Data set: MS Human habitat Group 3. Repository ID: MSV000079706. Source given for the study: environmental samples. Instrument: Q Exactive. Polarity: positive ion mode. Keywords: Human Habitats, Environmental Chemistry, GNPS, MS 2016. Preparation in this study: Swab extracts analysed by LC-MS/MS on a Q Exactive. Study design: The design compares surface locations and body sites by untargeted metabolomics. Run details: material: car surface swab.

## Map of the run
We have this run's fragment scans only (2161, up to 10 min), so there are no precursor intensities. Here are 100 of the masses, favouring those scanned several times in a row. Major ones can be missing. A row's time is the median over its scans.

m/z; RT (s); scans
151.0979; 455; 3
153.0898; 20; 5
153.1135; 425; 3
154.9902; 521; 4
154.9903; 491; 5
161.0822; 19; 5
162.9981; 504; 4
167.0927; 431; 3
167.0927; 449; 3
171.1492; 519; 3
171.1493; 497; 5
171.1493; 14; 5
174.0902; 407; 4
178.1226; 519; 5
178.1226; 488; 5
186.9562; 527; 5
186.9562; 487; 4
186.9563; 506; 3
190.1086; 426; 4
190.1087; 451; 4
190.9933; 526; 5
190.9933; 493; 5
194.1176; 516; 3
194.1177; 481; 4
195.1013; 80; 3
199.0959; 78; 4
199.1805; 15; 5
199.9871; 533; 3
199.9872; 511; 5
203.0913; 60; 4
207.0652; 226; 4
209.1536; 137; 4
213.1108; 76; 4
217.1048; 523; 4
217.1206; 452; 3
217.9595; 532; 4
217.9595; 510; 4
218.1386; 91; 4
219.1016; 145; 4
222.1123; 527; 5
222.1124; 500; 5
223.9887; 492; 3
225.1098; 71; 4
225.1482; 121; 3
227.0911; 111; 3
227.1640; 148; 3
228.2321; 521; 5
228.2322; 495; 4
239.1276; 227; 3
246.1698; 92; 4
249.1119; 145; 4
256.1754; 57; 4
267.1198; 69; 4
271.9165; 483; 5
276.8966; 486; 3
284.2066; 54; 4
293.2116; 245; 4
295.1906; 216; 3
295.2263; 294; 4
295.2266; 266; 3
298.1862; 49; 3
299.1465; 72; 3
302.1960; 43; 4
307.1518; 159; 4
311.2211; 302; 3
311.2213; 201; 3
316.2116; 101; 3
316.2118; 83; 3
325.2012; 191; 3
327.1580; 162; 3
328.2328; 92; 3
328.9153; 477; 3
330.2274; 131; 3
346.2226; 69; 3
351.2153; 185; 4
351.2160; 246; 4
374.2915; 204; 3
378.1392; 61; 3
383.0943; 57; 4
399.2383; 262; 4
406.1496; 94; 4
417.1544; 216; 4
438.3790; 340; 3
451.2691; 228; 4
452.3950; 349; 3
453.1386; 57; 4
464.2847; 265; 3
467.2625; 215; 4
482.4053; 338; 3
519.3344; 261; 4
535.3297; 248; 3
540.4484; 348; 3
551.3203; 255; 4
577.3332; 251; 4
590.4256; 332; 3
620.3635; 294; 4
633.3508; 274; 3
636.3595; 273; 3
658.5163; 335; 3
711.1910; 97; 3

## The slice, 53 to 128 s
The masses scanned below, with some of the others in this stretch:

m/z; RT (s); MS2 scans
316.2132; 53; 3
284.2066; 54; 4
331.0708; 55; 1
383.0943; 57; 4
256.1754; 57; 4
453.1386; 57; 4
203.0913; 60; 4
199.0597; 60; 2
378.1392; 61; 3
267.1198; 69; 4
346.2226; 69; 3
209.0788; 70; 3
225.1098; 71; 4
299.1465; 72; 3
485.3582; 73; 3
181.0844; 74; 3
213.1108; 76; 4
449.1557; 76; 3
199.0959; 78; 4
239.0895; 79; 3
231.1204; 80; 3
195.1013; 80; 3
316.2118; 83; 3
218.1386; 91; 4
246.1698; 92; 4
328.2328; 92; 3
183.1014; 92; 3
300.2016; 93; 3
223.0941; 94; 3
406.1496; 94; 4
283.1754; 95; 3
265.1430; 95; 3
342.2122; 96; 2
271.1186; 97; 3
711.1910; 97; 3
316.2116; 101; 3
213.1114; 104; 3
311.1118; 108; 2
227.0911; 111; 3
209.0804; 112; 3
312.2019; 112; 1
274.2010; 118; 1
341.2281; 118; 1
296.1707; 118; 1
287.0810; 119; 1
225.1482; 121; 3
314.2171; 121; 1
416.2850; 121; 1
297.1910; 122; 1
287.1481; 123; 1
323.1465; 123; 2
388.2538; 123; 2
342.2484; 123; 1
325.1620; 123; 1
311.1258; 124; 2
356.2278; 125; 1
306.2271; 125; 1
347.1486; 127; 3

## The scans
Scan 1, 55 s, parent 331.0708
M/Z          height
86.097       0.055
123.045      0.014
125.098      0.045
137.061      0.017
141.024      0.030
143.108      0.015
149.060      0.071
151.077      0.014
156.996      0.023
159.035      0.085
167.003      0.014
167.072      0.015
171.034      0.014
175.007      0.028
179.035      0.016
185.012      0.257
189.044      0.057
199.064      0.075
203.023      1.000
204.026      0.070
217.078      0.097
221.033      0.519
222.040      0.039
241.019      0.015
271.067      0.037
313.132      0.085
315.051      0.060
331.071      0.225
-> Losses from the precursor: C6H10O4 to 185.012. By mass alone: 86.097 C5H12N+.

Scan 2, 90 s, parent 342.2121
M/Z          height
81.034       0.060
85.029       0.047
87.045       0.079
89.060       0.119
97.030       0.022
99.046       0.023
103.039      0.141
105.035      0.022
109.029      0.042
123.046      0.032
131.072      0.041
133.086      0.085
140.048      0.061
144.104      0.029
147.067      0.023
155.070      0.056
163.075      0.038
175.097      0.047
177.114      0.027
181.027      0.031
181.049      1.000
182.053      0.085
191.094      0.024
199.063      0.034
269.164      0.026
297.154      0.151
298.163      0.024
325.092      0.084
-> Ion formula probably C14H32NO8+. (p = 0.67).
Fragment ions: 81.034: C5H5O+; 85.029: C4H5O2+; 87.045: C4H7O2+; 89.060: C4H9O2+; 103.039: C4H7O3+; 109.029: C6H5O2+; 133.086: C6H13O3+; 155.070: C8H11O3+; 175.097: C8H15O4+; 181.049: C9H9O4+; 297.154: C12H25O8+

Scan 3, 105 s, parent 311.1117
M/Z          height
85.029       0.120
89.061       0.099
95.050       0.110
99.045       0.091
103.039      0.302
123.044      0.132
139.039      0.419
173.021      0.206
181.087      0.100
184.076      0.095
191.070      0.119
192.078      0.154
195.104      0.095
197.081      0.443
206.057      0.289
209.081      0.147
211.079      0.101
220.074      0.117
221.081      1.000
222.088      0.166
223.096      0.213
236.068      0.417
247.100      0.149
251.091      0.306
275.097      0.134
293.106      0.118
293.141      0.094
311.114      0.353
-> Ion formula probably C15H19O7+. A better scan would help confirm this. (p = 0.86).
Fragment ions: 85.029: C4H5O2+; 103.039: C4H7O3+; 123.044: C7H7O2+; 139.039: C7H7O3+; 191.070: C11H11O3+; 192.078: C11H12O3+•; 197.081: C10H13O4+; 206.057: C11H10O4+•; 209.081: C11H13O4+; 220.074: C12H12O4+•; 221.081: C12H13O4+; 223.096: C12H15O4+; 236.068: C12H12O5+•; 251.091: C13H15O5+; 311.114: precursor

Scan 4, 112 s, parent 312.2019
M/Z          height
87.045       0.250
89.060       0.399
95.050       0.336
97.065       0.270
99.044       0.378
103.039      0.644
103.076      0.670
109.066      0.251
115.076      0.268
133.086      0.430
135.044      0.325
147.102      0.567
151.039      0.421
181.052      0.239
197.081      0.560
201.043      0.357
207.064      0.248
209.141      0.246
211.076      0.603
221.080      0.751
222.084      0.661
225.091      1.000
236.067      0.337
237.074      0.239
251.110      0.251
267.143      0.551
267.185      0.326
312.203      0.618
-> Ion formula probably C13H30NO7+. A better scan would help confirm this.

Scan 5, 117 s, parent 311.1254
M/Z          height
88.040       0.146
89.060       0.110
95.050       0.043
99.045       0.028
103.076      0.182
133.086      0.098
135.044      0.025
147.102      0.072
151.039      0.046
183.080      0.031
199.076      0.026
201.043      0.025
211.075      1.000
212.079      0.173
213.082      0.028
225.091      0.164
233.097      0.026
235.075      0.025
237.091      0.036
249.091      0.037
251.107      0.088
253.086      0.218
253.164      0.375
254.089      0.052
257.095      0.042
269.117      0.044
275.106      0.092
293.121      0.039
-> By mass alone: 147.102 C7H15O3+, 133.086 C6H13O3+, 103.076 C5H11O2+, 89.060 C4H9O2+, 88.040 C3H6NO2+.

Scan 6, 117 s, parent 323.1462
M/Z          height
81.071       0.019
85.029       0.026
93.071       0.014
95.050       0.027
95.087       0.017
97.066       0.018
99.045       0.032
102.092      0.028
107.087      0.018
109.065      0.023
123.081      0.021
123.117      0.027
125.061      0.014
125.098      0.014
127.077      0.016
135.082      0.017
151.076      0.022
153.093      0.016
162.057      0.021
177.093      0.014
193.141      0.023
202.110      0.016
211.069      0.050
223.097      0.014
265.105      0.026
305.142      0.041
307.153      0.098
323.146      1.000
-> By mass alone: 123.117 C9H15+, 109.065 C7H9O+, 102.092 C5H12NO+, 99.045 C5H7O2+, 95.050 C6H7O+, 85.029 C4H5O2+.

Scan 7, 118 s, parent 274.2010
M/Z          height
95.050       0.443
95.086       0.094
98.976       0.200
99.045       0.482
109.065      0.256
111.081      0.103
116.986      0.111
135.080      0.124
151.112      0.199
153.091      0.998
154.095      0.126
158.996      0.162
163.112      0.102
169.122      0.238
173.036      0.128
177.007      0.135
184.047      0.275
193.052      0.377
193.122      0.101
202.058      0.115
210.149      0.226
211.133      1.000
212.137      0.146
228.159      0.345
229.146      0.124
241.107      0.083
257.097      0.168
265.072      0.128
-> Ion formula probably C14H28NO4+. (p = 0.85).
Fragment ions: 95.050: C6H7O+; 95.086: C7H11+; 99.045: C5H7O2+; 109.065: C7H9O+; 111.081: C7H11O+; 163.112: C11H15O+; 169.122: C10H17O2+; 193.122: C12H17O2+; 210.149: C12H20NO2+; 211.133: C12H19O3+; 228.159: C12H22NO3+

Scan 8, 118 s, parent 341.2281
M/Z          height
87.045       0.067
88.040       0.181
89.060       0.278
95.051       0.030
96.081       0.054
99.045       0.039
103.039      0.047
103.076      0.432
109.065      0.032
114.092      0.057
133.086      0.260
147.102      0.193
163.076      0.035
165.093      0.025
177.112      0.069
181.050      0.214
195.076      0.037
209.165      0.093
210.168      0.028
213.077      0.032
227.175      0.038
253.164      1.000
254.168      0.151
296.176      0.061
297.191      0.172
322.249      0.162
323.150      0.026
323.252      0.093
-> By mass alone: 147.102 C7H15O3+, 133.086 C6H13O3+, 114.092 C6H12NO+, 103.076 C5H11O2+, 96.081 C6H10N+, 89.060 C4H9O2+, 88.040 C3H6NO2+, 87.045 C4H7O2+. Often a marker: 133.086 (polyethylene glycol unit), 89.060 (polyethylene glycol unit); isomers are possible.

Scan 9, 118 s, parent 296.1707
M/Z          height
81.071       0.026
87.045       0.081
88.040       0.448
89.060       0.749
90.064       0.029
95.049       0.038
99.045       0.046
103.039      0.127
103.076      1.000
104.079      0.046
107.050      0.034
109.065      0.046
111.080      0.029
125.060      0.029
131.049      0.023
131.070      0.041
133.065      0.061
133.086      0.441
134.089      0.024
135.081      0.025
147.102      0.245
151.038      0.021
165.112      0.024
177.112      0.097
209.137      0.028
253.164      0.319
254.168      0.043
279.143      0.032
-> Tentatively COCCOCCOCCOCCOCCOC(N)=O or a related isomer (C12H25NO7, [M+H]+). (p = 0.51).
Fragment ions: 87.045: C4H7O2+; 88.040: C3H6NO2+; 89.060: C4H9O2+; 99.045: C5H7O2+; 103.039: C4H7O3+; 103.076: C5H11O2+; 109.065: C7H9O+; 131.070: C6H11O3+; 133.065: C9H9O+; 133.086: C6H13O3+; 147.102: C7H15O3+; 177.112: C8H17O4+; 253.164: C11H25O6+
Candidates for C12H25NO7 [M+H]+, with the chance of each: 42% COCCOCCOCCOCCOCCOC(N)=O; 58% something else

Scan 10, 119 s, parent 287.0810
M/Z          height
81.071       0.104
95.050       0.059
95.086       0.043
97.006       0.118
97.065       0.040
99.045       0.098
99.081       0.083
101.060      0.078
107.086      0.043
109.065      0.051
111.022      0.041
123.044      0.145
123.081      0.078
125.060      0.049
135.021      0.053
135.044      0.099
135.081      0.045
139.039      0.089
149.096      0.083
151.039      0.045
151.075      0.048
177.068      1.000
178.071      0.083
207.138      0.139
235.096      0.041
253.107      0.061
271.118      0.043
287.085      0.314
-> Ion C9H21O6P2+, likely [M+H]+ of C9H20O6P2; structure open. (p = 0.75).
Fragment ions: 81.071: C6H9+; 95.050: C6H7O+; 95.086: C7H11+; 97.006: CH6O3P+; 97.065: C6H9O+; 99.045: C5H7O2+; 99.081: C6H11O+; 101.060: C5H9O2+; 107.086: C8H11+; 109.065: C7H9O+; 123.044: C7H7O2+; 125.060: C7H9O2+; 135.021: C4H8O3P+; 135.044: C8H7O2+; 139.039: C7H7O3+; 151.039: C8H7O3+; 151.075: C9H11O2+; 177.068: C7H14O3P+
Candidates for C9H20O6P2 [M+H]+, with the chance of each: 38% CCC1(COP(C)(=O)OC)COP(C)(=O)OC1; 14% CCC1(COP(C)(=O)CO)COP(C)(=O)OC1; 5% COP1(=O)OC(C)(P(=O)(OC)OC)CC1(C)C; 43% something else

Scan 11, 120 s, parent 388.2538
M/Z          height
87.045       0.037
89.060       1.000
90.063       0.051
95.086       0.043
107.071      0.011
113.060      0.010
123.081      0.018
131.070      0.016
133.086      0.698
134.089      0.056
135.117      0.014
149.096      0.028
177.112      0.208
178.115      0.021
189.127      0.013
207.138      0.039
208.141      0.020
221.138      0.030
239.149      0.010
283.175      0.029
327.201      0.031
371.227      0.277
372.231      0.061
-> Likely Octaethylene glycol, OCCOCCOCCOCCOCCOCCOCCOCCO (C16H34O9, [M+NH4]+). (p = 0.90). Class: Organooxygen compounds.
Fragment ions: 89.060: C4H9O2+ (piece *CCOCCO); 95.086: C7H11+; 133.086: C6H13O3+ (piece *CCOCCOCCO); 177.112: C8H17O4+ (piece *CCOCCOCCOCCO); 371.227: C16H35O9+
Candidates for C16H34O9 [M+NH4]+, with the chance of each: 90% Octaethylene glycol, OCCOCCOCCOCCOCCOCCOCCOCCO; 10% something else

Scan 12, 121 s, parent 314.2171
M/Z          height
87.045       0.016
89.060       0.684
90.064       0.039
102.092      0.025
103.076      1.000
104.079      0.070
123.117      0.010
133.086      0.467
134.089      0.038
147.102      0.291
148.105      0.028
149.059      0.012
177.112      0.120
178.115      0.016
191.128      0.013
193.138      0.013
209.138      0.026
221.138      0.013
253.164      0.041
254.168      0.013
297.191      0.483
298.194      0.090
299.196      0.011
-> Likely hexaethylene glycol monomethyl ether, COCCOCCOCCOCCOCCOCCO (C13H28O7, [M+NH4]+). (p = 0.76). Class: Organooxygen compounds.
Fragment ions: 89.060: C4H9O2+; 103.076: C5H11O2+ (piece *CCOCCOC); 133.086: C6H13O3+; 147.102: C7H15O3+ (piece *CCOCCOCCOC); 253.164: C11H25O6+; 297.191: C13H29O7+
Candidates for C13H28O7 [M+NH4]+, with the chance of each: 76% hexaethylene glycol monomethyl ether, COCCOCCOCCOCCOCCOCCO; 24% something else

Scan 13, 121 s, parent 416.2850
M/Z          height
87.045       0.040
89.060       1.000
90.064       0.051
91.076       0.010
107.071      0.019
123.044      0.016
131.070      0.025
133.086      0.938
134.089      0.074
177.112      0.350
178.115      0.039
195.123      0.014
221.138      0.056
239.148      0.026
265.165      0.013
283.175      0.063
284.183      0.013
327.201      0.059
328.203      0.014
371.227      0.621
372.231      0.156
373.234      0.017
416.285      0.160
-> Ion C18H42NO9+, likely [M+NH4]+ of C18H38O9; structure open. (p = 0.84). Class: Organooxygen compounds.
Fragment ions: 89.060: C4H9O2+; 133.086: C6H13O3+; 177.112: C8H17O4+; 221.138: C10H21O5+; 283.175: C12H27O7+; 327.201: C14H31O8+; 371.227: C16H35O9+; 416.285: precursor
Candidates for C18H38O9 [M+NH4]+, with the chance of each: 41% 3,6,9,12,15,18,21,24-octaoxahexacosan-1-ol, CCOCCOCCOCCOCCOCCOCCOCCOCCO; 59% something else

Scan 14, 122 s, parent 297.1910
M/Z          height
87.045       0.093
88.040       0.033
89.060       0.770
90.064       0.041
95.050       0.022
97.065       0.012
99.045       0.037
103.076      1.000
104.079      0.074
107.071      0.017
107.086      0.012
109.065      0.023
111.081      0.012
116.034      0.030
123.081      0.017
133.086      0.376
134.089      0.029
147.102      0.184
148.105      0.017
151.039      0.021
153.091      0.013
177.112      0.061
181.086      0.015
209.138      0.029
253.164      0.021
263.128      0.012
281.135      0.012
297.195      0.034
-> Elutes with scan 12, and together they fit one molecule, C13H28O7, as [M+NH4]+ there and [M+H]+ here. Likely hexaethylene glycol monomethyl ether, COCCOCCOCCOCCOCCOCCO (C13H28O7, [M+H]+). (p = 0.76). Class: Organooxygen compounds.
Fragment ions: 87.045: C4H7O2+; 89.060: C4H9O2+; 103.076: C5H11O2+ (piece *CCOCCOC); 133.086: C6H13O3+; 147.102: C7H15O3+ (piece *CCOCCOCCOC); 177.112: C8H17O4+
Candidates for C13H28O7 [M+H]+, with the chance of each: 76% hexaethylene glycol monomethyl ether, COCCOCCOCCOCCOCCOCCO; 24% something else

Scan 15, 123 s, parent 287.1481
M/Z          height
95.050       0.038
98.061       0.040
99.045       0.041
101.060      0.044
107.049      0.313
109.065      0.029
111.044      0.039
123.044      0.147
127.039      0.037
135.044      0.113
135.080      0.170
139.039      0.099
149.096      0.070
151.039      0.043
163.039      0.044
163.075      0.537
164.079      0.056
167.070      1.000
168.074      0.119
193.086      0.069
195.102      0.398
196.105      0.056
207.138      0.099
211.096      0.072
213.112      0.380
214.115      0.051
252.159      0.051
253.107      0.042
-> Ion C14H23O6+, likely [M+H]+ of C14H22O6; structure open. (p = 0.88).
Fragment ions: 99.045: C5H7O2+; 101.060: C5H9O2+; 107.049: C7H7O+; 123.044: C7H7O2+; 135.044: C8H7O2+; 139.039: C7H7O3+; 151.039: C8H7O3+; 167.070: C9H11O3+; 193.086: C11H13O3+; 195.102: C11H15O3+; 207.138: C13H19O2+; 211.096: C11H15O4+; 213.112: C11H17O4+; 253.107: C13H17O5+
Candidates for C14H22O6 [M+H]+, with the chance of each: 14% COc1cc(CCCO)cc(OC)c1OC(CO)CO; 86% something else

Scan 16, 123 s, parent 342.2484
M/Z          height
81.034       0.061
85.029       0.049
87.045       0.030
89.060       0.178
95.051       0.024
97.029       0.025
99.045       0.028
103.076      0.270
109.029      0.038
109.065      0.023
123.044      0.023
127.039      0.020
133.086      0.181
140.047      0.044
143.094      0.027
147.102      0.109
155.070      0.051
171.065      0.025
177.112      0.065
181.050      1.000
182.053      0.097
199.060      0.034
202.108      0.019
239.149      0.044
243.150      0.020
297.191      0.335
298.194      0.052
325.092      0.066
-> Ion C15H36NO7+, likely [M+NH4]+ of C15H32O7; structure open. (p = 0.75).
Fragment ions: 81.034: C5H5O+; 85.029: C4H5O2+; 89.060: C4H9O2+; 103.076: C5H11O2+; 133.086: C6H13O3+; 147.102: C7H15O3+; 155.070: C8H11O3+; 177.112: C8H17O4+; 239.149: C10H23O6+; 297.191: C13H29O7+

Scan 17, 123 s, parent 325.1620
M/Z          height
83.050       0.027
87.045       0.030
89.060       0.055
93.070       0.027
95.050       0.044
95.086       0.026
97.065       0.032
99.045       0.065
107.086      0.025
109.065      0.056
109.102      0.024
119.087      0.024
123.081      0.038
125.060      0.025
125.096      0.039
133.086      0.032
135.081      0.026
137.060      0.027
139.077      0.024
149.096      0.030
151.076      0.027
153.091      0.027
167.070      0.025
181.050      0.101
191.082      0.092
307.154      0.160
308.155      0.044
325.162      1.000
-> Ion formula probably C15H26NaO6+. A better scan would help confirm this.

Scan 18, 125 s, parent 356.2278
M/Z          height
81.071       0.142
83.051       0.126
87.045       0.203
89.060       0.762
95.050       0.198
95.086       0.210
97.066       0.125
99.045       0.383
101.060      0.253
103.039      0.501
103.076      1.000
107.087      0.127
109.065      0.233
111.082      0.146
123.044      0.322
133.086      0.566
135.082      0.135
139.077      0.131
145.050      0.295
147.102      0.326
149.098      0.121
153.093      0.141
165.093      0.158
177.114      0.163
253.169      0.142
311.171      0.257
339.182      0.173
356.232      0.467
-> Ion C15H34NO8+, likely [M+NH4]+ of C15H30O8; structure open. A better scan would help confirm this. (p = 0.77).
Fragment ions: 87.045: C4H7O2+; 89.060: C4H9O2+; 95.050: C6H7O+; 95.086: C7H11+; 99.045: C5H7O2+; 101.060: C5H9O2+; 103.039: C4H7O3+; 103.076: C5H11O2+; 109.065: C7H9O+; 123.044: C7H7O2+; 133.086: C6H13O3+; 145.050: C6H9O4+; 147.102: C7H15O3+; 177.114: C11H15NO+•; 311.171: C13H27O8+; 356.232: precursor

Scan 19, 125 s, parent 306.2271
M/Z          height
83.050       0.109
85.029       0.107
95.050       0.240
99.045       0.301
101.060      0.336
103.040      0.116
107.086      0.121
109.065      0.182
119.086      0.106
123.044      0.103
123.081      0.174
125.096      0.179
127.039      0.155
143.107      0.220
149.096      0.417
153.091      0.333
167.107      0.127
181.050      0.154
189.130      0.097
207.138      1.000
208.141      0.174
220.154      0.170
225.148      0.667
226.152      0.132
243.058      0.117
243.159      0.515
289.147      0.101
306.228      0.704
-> Ion C15H32NO5+, likely [M+NH4]+ of C15H28O5; structure open. A better scan would help confirm this. (p = 0.81).
Fragment ions: 83.050: C5H7O+; 85.029: C4H5O2+; 95.050: C6H7O+; 99.045: C5H7O2+; 101.060: C5H9O2+; 103.040: C4H7O3+; 107.086: C8H11+; 109.065: C7H9O+; 119.086: C9H11+; 123.044: C7H7O2+; 127.039: C6H7O3+; 143.107: C8H15O2+; 153.091: C9H13O2+; 167.107: C10H15O2+; 207.138: C13H19O2+; 220.154: C10H22NO4+; 225.148: C13H21O3+; 243.159: C13H23O4+; 306.228: precursor

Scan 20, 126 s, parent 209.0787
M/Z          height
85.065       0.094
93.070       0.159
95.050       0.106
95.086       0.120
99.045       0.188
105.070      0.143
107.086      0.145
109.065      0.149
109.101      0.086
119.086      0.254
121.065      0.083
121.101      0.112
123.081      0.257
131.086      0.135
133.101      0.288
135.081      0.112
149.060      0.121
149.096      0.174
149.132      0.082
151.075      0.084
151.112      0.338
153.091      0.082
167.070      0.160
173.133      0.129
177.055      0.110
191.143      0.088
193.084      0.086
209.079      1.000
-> By mass alone: 109.101 C8H13+, 109.065 C7H9O+, 107.086 C8H11+, 99.045 C5H7O2+, 95.086 C7H11+, 95.050 C6H7O+, 93.070 C7H9+, 85.065 C5H9O+.

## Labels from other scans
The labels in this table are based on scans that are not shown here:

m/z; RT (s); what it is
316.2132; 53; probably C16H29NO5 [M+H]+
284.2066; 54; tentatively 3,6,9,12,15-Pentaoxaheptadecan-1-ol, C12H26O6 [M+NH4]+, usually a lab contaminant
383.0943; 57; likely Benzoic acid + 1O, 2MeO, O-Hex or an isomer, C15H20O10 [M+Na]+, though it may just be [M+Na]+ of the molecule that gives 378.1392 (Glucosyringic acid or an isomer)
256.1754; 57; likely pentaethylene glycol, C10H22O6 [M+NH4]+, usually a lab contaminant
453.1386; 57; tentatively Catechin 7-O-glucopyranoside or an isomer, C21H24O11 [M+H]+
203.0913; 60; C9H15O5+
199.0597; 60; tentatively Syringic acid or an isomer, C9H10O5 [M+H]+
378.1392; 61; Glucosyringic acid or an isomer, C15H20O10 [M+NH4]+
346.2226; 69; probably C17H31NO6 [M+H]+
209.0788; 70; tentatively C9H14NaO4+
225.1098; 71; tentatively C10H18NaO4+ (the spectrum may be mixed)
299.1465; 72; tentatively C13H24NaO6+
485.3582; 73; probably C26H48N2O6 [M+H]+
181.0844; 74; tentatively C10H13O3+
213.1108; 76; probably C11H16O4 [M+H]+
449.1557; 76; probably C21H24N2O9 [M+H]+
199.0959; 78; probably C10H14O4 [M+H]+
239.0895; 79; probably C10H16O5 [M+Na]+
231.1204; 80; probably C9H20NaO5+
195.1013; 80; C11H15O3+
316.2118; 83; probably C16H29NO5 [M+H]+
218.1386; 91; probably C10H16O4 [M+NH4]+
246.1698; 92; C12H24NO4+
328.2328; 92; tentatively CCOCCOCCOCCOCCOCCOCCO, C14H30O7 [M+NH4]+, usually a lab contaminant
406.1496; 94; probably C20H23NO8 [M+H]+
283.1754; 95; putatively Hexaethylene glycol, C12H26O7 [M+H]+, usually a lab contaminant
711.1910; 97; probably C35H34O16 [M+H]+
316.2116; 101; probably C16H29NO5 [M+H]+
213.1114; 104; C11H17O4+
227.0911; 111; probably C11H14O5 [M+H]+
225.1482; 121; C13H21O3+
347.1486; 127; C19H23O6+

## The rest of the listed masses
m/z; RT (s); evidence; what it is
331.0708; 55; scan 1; not assigned
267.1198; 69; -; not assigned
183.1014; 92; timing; probably [M+H-H2O]+ of the molecule that gives 218.1386 (C10H16O4)
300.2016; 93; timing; probably [M+NH4]+ of the molecule that gives 283.1754 (putatively Hexaethylene glycol), usually a lab contaminant
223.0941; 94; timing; probably [M+Na]+ of the molecule that gives 218.1386 (C10H16O4)
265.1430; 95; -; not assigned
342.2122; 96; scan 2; tentatively C14H32NO8+
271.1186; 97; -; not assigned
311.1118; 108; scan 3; tentatively C15H19O7+
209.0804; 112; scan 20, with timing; probably [M+H-H2O]+ of the molecule that gives 227.0911 (C11H14O5)
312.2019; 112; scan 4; tentatively C13H30NO7+
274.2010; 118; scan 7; tentatively C14H28NO4+
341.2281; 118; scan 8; not assigned
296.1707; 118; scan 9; tentatively COCCOCCOCCOCCOCCOC(N)=O or an isomer, C12H25NO7 [M+H]+, usually a lab contaminant
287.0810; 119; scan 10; probably C9H20O6P2 [M+H]+
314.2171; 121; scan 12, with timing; probably [M+NH4]+ of the molecule that gives 297.1910 (likely hexaethylene glycol monomethyl ether), usually a lab contaminant
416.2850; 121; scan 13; probably C18H38O9 [M+NH4]+, in a PEG-type series, so probably a contaminant
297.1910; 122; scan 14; likely hexaethylene glycol monomethyl ether, C13H28O7 [M+H]+, usually a lab contaminant
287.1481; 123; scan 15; probably C14H22O6 [M+H]+
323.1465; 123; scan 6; not assigned
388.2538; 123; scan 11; likely Octaethylene glycol, C16H34O9 [M+NH4]+, usually a lab contaminant
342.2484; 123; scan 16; probably C15H32O7 [M+NH4]+, in a PEG-type series, so probably a contaminant
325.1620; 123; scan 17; tentatively C15H26NaO6+
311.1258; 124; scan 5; not assigned
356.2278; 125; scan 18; probably C15H30O8 [M+NH4]+
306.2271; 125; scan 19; probably C15H28O5 [M+NH4]+

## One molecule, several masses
- At 91 s, 3 masses probably come from one molecule, C10H16O4: 218.1386 [M+NH4]+, 223.0941 [M+Na]+ and 183.1014 [M+H-H2O]+.
- At 95 s, 2 masses probably come from one molecule, putatively Hexaethylene glycol (C12H26O7), usually a lab contaminant: 283.1754 [M+H]+ and 300.2016 [M+NH4]+.
- At 111 s, 2 masses probably come from one molecule, C11H14O5: 227.0911 [M+H]+ and 209.0804 [M+H-H2O]+.
- At 122 s, 2 masses probably come from one molecule, likely hexaethylene glycol monomethyl ether (C13H28O7), usually a lab contaminant: 297.1910 [M+H]+ and 314.2171 [M+NH4]+.